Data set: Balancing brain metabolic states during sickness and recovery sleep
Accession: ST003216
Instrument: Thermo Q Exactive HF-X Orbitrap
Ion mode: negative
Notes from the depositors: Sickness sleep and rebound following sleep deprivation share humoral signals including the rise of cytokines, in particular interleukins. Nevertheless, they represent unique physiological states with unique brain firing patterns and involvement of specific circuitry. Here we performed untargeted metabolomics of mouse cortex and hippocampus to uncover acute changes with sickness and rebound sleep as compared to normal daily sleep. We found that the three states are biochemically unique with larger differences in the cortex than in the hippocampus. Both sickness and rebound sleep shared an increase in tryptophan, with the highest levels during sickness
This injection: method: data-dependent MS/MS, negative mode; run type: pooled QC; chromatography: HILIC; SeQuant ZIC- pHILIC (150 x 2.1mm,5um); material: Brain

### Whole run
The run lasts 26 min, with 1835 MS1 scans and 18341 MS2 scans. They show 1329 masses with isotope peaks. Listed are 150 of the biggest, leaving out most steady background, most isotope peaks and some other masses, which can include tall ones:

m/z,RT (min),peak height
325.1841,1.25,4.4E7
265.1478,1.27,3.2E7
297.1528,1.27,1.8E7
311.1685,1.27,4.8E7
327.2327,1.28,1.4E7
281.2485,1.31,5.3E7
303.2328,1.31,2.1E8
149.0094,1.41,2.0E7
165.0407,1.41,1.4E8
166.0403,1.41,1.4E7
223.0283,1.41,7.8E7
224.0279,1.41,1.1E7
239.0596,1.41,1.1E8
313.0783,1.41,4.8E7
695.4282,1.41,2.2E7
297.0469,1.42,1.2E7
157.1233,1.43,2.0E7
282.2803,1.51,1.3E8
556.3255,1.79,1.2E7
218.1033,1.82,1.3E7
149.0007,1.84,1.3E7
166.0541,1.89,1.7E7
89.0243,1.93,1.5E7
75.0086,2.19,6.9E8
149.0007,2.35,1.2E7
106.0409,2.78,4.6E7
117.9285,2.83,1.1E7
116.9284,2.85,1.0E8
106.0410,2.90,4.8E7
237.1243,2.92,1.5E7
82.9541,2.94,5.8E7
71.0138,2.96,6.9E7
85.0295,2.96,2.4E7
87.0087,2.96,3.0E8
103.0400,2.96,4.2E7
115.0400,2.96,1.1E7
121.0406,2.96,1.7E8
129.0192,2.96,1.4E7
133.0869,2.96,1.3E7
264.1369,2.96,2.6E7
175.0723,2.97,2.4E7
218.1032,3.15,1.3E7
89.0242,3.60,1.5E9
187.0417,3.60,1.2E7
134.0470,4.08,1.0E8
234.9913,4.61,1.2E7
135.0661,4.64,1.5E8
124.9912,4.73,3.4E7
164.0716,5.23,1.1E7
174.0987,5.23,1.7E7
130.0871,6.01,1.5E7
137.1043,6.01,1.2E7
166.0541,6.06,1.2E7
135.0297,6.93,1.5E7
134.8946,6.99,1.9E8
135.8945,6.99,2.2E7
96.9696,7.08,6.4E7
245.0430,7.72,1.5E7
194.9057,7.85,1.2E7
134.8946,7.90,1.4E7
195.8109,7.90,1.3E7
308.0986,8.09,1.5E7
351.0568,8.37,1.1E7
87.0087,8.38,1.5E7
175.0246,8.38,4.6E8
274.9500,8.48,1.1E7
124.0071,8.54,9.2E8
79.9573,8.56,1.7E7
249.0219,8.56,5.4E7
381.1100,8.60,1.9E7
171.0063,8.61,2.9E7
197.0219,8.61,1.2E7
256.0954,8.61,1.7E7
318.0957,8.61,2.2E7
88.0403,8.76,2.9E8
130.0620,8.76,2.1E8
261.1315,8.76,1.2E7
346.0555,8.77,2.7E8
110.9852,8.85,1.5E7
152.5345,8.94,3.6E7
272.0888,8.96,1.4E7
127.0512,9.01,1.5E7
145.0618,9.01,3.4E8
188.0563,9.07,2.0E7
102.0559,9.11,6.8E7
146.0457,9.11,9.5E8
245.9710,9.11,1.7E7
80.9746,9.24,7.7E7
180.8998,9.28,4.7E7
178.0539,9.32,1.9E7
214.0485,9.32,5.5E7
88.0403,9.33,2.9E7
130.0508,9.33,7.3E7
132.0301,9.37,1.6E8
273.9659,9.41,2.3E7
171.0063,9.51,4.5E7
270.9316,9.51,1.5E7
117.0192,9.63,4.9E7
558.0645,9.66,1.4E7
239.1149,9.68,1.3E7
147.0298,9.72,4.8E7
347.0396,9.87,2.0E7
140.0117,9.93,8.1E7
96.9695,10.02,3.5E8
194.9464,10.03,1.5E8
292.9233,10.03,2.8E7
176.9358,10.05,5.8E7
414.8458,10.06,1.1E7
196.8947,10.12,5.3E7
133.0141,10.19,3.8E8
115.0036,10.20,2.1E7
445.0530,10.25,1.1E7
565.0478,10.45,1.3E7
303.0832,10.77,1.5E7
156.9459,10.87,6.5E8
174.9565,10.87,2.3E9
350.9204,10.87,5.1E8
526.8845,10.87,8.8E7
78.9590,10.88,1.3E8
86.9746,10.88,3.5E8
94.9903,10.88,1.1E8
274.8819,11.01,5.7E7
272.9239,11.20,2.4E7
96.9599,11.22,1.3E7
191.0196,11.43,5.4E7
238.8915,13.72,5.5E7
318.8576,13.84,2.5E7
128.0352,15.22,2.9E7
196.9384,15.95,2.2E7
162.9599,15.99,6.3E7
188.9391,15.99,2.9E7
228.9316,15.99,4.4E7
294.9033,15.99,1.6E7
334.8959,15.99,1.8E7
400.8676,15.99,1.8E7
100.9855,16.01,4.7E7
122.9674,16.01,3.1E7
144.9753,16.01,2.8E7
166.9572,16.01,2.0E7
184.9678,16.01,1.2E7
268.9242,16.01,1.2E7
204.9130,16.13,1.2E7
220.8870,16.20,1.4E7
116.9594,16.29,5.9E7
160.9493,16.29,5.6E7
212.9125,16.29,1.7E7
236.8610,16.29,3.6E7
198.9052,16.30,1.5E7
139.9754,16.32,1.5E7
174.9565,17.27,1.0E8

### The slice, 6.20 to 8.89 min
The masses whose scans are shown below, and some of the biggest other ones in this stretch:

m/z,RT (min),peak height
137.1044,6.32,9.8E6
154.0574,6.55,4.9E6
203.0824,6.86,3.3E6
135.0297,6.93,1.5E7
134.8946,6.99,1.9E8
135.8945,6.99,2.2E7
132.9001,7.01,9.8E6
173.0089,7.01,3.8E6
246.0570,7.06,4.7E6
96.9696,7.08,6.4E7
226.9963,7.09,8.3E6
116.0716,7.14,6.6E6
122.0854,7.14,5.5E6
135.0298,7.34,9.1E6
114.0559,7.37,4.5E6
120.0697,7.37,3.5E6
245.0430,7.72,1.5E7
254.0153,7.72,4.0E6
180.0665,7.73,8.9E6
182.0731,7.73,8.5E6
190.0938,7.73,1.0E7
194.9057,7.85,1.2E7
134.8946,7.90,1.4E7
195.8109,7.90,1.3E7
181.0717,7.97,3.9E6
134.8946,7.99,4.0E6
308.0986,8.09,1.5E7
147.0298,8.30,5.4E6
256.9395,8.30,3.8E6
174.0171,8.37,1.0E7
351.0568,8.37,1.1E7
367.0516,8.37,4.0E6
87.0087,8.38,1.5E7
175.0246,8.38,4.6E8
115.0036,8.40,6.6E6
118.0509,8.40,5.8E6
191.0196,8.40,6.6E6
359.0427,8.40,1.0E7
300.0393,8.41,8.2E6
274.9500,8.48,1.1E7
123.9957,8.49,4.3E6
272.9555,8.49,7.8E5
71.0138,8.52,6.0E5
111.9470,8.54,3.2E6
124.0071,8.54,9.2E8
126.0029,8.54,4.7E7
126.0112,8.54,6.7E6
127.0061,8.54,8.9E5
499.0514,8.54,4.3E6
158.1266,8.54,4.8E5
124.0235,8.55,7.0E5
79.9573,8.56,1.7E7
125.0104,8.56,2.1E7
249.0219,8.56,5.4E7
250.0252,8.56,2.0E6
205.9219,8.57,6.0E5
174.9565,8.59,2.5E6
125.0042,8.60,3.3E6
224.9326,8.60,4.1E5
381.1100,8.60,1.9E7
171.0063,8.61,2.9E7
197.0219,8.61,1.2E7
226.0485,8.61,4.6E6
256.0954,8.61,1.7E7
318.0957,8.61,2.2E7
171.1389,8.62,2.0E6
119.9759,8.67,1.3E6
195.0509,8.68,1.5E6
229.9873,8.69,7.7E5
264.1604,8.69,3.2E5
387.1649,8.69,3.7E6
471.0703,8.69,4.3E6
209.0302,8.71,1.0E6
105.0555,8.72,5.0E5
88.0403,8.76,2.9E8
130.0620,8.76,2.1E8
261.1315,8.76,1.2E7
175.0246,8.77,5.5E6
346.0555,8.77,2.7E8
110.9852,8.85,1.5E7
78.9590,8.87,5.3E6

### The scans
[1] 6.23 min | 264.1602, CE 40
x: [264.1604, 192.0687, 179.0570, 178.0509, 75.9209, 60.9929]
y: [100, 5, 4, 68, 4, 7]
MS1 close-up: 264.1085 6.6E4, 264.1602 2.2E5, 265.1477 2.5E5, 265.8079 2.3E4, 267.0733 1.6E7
Ion C15H22NO3-, likely [M-H]- of C15H23NO3; structure open.
Assigned peaks:
m/z 264.1604 C15H22NO3- precursor
m/z 178.0509 C9H8NO3-
m/z 60.9929 CHO3-

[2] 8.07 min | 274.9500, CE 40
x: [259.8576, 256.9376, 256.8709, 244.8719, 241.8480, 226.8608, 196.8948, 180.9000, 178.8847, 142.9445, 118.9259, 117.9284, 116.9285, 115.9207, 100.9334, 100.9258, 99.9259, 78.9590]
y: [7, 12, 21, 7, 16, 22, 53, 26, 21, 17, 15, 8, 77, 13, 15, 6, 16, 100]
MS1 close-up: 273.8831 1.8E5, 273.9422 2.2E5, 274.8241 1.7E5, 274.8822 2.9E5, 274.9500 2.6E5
Reads as inorganic or metal-containing ion. The spectrum may be mixed.

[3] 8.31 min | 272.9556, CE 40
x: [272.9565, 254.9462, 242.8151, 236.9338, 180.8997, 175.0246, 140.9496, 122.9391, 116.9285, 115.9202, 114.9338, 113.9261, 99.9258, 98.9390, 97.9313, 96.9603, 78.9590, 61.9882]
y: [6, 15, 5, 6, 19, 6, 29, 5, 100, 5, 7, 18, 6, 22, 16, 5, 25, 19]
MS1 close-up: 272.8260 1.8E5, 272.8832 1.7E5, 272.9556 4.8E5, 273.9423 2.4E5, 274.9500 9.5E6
Reads as inorganic or metal-containing ion. The spectrum may be mixed.

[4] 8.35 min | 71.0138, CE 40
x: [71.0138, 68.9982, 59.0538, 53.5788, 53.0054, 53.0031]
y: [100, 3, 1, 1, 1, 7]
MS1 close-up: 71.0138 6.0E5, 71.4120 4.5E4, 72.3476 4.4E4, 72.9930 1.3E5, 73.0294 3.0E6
Ion C3H3O2-, likely [M-H]- of C3H4O2; structure open.

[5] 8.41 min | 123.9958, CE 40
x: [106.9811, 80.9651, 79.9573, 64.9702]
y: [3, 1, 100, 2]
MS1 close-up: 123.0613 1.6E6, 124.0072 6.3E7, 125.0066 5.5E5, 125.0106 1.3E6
Reads as inorganic or metal-containing ion. The spectrum may be mixed.

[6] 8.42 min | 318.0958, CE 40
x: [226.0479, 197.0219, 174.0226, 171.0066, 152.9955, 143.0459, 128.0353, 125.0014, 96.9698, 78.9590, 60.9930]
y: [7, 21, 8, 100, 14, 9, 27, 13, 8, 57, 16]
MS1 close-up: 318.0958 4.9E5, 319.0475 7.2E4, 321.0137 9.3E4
Small ions: 143.0459 C5H7N2O3-, 128.0353 C5H6NO3-. Candidate ion formulas, none certain: C9H21NO9P- 0.43.

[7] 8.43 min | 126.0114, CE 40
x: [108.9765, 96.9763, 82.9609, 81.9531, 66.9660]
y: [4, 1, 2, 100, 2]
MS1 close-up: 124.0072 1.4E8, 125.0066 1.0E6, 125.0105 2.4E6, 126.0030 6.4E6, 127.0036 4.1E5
Reads as inorganic or metal-containing ion. The spectrum may be mixed.

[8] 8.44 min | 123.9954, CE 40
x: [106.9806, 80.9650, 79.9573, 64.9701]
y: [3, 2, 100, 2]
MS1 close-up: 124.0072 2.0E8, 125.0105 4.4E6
Reads as inorganic or metal-containing ion. The spectrum may be mixed.

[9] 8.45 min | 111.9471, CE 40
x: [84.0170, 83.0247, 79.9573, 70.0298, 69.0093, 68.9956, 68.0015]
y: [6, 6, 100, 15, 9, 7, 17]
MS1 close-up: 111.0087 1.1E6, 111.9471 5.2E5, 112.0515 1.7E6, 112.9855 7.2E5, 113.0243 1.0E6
No confident match or formula. The spectrum may be mixed.

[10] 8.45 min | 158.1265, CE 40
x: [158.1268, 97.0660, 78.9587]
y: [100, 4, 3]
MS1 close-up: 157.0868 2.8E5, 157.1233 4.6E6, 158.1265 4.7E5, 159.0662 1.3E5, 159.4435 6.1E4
Best ion formula, uncertain: C9H17O2-. What was isolated is the M+1 isotope of that ion.

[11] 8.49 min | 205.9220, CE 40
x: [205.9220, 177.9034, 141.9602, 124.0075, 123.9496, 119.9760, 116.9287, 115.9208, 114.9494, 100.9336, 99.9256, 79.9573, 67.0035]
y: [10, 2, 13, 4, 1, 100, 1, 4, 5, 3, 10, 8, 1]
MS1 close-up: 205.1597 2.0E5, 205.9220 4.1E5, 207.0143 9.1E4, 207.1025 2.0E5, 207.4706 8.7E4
Reads as inorganic or metal-containing ion.

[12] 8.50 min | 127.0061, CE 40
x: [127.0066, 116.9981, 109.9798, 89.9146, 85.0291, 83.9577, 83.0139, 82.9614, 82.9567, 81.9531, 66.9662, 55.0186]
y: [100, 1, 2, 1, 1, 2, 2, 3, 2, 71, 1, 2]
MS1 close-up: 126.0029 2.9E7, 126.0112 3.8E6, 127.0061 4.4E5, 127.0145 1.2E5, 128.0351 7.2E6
Reads as inorganic or metal-containing ion. The spectrum may be mixed.

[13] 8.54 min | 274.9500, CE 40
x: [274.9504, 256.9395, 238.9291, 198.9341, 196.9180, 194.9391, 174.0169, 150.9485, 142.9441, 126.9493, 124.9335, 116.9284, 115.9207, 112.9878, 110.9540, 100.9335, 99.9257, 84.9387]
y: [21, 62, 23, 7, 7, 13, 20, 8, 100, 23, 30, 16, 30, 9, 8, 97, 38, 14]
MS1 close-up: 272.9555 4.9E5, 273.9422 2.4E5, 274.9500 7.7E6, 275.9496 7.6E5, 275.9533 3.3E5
Reads as inorganic or metal-containing ion.

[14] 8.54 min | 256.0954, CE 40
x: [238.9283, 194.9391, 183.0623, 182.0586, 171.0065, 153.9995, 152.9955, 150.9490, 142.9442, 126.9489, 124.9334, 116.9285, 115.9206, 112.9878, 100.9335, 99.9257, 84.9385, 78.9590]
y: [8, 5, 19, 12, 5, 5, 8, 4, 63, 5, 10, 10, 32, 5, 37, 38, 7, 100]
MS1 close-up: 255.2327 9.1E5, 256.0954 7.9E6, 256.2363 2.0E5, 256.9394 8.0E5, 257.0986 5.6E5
Composition C8H19NO6P-; not identified further. Some main peaks are unassigned, so the spectrum may be mixed.

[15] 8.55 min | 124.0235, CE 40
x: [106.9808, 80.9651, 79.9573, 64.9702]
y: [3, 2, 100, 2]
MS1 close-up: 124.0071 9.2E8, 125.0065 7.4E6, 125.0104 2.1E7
Reads as inorganic or metal-containing ion. The spectrum may be mixed.

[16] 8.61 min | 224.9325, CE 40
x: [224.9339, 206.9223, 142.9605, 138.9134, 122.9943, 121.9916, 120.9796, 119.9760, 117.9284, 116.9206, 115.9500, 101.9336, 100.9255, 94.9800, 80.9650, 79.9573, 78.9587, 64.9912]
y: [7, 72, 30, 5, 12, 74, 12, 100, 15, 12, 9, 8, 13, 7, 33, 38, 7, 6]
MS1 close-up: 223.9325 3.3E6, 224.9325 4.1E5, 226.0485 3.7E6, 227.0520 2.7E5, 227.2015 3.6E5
Reads as inorganic or metal-containing ion.

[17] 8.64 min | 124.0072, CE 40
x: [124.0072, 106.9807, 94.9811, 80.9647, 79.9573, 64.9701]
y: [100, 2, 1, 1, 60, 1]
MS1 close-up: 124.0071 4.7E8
Taurine, C2H7NO3S, [M-H]-, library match (level 2). SMILES NCCS(=O)(=O)O.
Assigned peaks:
m/z 124.0072 C2H6NO3S- precursor
m/z 106.9807 C2H3O3S-
m/z 94.9811 CH3O3S-
m/z 80.9647 HO3S-
m/z 64.9701 HO2S-

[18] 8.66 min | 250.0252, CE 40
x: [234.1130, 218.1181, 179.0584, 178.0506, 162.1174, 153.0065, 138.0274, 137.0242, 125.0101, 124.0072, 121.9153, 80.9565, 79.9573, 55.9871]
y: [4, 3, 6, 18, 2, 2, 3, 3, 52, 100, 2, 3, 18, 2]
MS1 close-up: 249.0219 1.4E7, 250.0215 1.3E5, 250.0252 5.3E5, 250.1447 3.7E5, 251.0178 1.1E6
Best ion formula, uncertain: C4H13N2O6S2-. What was isolated is the M+1 isotope of that ion.

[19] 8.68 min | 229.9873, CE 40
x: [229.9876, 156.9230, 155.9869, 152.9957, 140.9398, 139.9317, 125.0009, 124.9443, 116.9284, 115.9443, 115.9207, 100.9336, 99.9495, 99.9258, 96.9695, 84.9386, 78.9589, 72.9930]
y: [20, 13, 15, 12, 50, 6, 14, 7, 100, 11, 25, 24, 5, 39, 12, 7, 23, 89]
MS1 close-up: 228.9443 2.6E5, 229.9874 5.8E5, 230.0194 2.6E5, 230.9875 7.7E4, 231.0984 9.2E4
Reads as inorganic or metal-containing ion.

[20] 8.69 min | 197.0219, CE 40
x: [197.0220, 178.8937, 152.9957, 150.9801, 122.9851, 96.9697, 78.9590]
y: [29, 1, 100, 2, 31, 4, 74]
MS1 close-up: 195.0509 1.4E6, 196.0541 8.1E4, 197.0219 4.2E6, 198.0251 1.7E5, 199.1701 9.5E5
Composition C5H10O6P-; not identified further.
Assigned peaks:
m/z 197.0220 C5H10O6P- precursor
m/z 152.9957 C3H6O5P-
m/z 122.9851 C2H4O4P-
m/z 78.9590 O3P-

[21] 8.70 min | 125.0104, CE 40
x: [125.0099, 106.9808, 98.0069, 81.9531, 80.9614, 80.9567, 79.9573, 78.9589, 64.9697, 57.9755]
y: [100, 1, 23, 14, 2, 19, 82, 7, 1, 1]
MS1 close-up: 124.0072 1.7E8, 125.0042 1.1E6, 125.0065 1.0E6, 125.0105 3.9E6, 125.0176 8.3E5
C2H7NO3S, seen as [M-H]-; assigned to Taurine, NCCS(=O)(=O)O. Class: Organic sulfonic acids and derivatives. What was isolated is the M+1 isotope of that ion.

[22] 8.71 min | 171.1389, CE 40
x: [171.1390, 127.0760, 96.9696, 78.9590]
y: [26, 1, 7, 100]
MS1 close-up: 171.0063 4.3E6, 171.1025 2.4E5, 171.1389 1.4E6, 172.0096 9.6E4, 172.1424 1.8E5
Ion C10H19O2-, likely [M-H]- of C10H20O2; structure open. Some main peaks are unassigned, so the spectrum may be mixed. The spectrum may be mixed.

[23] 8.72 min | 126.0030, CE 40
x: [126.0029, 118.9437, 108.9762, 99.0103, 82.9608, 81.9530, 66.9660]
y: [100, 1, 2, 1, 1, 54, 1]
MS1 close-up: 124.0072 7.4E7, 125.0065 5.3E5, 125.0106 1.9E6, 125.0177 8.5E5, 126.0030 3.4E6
Reads as inorganic or metal-containing ion.

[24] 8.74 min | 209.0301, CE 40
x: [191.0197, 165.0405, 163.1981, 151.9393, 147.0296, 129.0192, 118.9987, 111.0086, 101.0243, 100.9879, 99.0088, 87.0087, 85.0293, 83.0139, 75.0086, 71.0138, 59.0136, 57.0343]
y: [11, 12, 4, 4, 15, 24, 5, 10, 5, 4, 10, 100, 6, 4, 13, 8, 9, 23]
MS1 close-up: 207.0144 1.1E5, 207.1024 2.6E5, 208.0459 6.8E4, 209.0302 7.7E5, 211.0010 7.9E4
Tentatively Mucic acid, O=C(O)C(O)C(O)C(O)C(O)C(=O)O (C6H10O8, [M-H]-).
Assigned peaks:
m/z 191.0197 C6H7O7-
m/z 165.0405 C5H9O6-
m/z 147.0296 C5H7O5-
m/z 129.0192 C5H5O4-
m/z 118.9987 C3H3O5-
m/z 111.0086 C5H3O3-
m/z 101.0243 C4H5O3-
m/z 100.9879 C3HO4-
m/z 99.0088 C4H3O3-
m/z 87.0087 C3H3O3-
m/z 85.0293 C4H5O2-
m/z 83.0139 C4H3O2-
m/z 75.0086 C2H3O3-
m/z 71.0138 C3H3O2-
m/z 59.0136 C2H3O2-
m/z 57.0343 C3H5O-
Ranked candidates for C6H10O8 [M-H]-:
Mucic acid, O=C(O)C(O)C(O)C(O)C(O)C(=O)O (0.59)
2-hydroxy-2-(1,2,3-trihydroxypropyl)propanedioic acid, O=C(O)C(O)(C(=O)O)C(O)C(O)CO (0.05)
none of these (0.36)

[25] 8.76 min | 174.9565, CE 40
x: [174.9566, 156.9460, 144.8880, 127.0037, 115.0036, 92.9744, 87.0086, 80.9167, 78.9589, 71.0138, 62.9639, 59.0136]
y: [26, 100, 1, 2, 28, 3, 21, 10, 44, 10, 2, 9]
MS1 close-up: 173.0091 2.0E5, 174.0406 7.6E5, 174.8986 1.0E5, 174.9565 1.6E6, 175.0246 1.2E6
Tentatively Medronic acid, O=P(O)(O)CP(=O)(O)O (CH6O6P2, [M-H]-). Class: Organic phosphonic acids and derivatives.
Assigned peaks:
m/z 174.9566 CH5O6P2- precursor
m/z 156.9460 CH3O5P2-
m/z 78.9589 O3P-
Ranked candidates for CH6O6P2 [M-H]-:
Medronic acid, O=P(O)(O)CP(=O)(O)O (0.70)
[hydroxy(hydroxymethyl)phosphoryl]phosphonic acid, O=P(O)(O)P(=O)(O)CO (0.04)
none of these (0.26)

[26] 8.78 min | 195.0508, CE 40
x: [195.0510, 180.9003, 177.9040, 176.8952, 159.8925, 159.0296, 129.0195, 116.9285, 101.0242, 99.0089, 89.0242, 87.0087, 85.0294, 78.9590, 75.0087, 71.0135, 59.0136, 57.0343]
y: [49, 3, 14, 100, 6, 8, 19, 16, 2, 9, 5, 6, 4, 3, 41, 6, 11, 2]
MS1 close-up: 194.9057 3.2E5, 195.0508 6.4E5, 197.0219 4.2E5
Composition C6H11O7-; not identified further. Another ion of the same compound would help confirm this.

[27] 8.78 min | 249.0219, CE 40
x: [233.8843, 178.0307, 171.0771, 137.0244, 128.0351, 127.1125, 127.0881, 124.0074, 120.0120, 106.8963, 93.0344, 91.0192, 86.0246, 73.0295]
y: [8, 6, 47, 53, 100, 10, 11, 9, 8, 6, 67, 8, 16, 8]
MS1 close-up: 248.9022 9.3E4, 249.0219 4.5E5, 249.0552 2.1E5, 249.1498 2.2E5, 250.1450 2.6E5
Appears at about the same time as scan 17, and the two masses fit one molecule, C2H7NO3S, as [M-H]- there and [2M-H]- here. From this scan alone: Small ions: 93.0344 C6H5O-. The spectrum may be mixed.

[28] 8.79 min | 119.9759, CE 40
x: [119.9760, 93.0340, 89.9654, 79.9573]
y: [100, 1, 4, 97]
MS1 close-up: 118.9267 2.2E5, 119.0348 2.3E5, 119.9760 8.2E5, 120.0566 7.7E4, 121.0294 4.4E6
Ion C2H2NO3S-, likely [M-H]- of C2H3NO3S; structure open.

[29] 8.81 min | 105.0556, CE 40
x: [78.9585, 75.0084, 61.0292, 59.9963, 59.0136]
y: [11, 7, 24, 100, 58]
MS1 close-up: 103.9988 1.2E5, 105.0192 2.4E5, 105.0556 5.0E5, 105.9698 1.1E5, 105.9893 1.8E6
Composition C4H9O3-; not identified further. Some main peaks are unassigned, so the spectrum may be mixed.

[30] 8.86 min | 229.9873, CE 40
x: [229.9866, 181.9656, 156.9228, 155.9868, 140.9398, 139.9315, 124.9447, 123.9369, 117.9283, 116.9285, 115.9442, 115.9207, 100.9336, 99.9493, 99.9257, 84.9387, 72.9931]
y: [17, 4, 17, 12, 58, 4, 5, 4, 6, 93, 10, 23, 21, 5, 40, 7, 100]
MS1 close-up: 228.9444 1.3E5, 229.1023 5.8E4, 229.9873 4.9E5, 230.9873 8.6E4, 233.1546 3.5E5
Reads as inorganic or metal-containing ion.

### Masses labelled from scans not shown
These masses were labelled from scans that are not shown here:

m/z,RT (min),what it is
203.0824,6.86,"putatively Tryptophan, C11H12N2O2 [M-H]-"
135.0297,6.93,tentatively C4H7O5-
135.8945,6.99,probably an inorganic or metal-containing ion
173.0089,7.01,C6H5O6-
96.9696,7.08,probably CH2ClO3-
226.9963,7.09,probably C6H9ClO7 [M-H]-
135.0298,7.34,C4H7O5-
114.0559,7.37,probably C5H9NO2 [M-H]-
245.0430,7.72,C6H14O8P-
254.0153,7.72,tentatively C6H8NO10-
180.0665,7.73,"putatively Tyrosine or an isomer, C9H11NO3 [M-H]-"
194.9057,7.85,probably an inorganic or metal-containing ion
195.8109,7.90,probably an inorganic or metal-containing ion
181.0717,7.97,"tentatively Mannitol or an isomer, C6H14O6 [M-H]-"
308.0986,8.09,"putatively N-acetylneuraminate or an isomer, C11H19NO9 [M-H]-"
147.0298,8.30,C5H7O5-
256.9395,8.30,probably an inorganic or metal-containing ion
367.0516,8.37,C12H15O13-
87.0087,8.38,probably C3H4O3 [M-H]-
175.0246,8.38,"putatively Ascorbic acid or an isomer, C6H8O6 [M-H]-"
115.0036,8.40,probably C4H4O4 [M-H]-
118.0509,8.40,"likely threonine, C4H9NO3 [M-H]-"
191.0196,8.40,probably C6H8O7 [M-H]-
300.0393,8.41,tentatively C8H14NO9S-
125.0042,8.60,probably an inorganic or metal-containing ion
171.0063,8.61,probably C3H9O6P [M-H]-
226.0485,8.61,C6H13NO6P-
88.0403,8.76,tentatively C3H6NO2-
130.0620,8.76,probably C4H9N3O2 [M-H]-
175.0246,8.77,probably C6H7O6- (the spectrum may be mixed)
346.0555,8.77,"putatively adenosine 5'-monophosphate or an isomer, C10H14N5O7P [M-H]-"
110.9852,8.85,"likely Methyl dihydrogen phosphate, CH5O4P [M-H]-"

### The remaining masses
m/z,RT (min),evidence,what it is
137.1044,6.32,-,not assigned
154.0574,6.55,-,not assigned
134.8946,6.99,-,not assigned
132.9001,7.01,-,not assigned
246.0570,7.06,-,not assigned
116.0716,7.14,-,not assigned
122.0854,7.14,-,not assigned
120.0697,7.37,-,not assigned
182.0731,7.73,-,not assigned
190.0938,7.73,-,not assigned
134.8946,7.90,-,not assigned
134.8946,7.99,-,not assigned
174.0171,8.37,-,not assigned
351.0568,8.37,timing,probably [2M-H]- of the molecule that gives 175.0246 (putatively Ascorbic acid or an isomer)
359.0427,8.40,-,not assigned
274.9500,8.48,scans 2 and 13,probably an inorganic or metal-containing ion
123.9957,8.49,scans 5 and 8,probably an inorganic or metal-containing ion
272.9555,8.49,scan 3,probably an inorganic or metal-containing ion
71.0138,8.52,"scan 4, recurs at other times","probably C3H4O2 [M-H]- (perhaps background, or a peak's tail)"
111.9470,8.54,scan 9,not assigned
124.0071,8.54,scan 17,"putatively Taurine, C2H7NO3S [M-H]-"
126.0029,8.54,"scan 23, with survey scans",probably an isotope peak of 124.0071
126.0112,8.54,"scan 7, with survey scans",probably an isotope peak of 124.0071
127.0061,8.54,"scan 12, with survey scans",probably an isotope peak of 124.0071
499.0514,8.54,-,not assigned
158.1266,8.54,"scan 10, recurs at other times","perhaps an isotope peak of C9H17O2- (perhaps background, or a peak's tail)"
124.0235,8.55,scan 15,probably an inorganic or metal-containing ion
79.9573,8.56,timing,probably an in-source fragment of the molecule that gives 124.0071 (putatively Taurine)
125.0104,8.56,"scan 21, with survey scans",probably an isotope peak of 124.0071
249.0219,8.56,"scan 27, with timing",probably [2M-H]- of the molecule that gives 124.0071 (putatively Taurine)
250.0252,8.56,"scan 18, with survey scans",probably an isotope peak of 249.0219
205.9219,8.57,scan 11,probably an inorganic or metal-containing ion
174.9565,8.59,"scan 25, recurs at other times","tentatively Medronic acid, CH6O6P2 [M-H]- (perhaps background, or a peak's tail)"
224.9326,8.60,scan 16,probably an inorganic or metal-containing ion
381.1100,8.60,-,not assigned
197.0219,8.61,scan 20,C5H10O6P-
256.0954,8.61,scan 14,probably C8H19NO6P- (the spectrum may be mixed)
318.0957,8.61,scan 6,not assigned
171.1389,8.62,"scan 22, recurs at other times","probably C10H20O2 [M-H]- (the spectrum may be mixed) (perhaps background, or a peak's tail)"
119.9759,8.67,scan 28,probably C2H3NO3S [M-H]-
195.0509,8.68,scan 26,probably C6H11O7-
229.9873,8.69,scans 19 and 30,probably an inorganic or metal-containing ion
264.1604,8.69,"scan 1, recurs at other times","probably C15H23NO3 [M-H]- (perhaps background, or a peak's tail)"
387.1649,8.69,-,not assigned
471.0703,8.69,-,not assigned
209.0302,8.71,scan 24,"tentatively Mucic acid, C6H10O8 [M-H]-"
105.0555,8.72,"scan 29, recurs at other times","probably C4H9O3- (the spectrum may be mixed) (perhaps background, or a peak's tail)"
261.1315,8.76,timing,probably [2M-H]- of the molecule that gives 130.0620 (C4H9N3O2)
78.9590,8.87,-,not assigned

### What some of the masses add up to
- At 8.38 min, 2 masses probably come from one molecule, putatively Ascorbic acid or an isomer (C6H8O6): 175.0246 [M-H]- and 351.0568 [2M-H]-.
- At 8.54 min, 3 masses probably come from one molecule, putatively Taurine (C2H7NO3S): 124.0071 [M-H]-, 249.0219 [2M-H]- and 79.9573 fragment.
- At 8.76 min, 2 masses probably come from one molecule, C4H9N3O2: 130.0620 [M-H]- and 261.1315 [2M-H]-.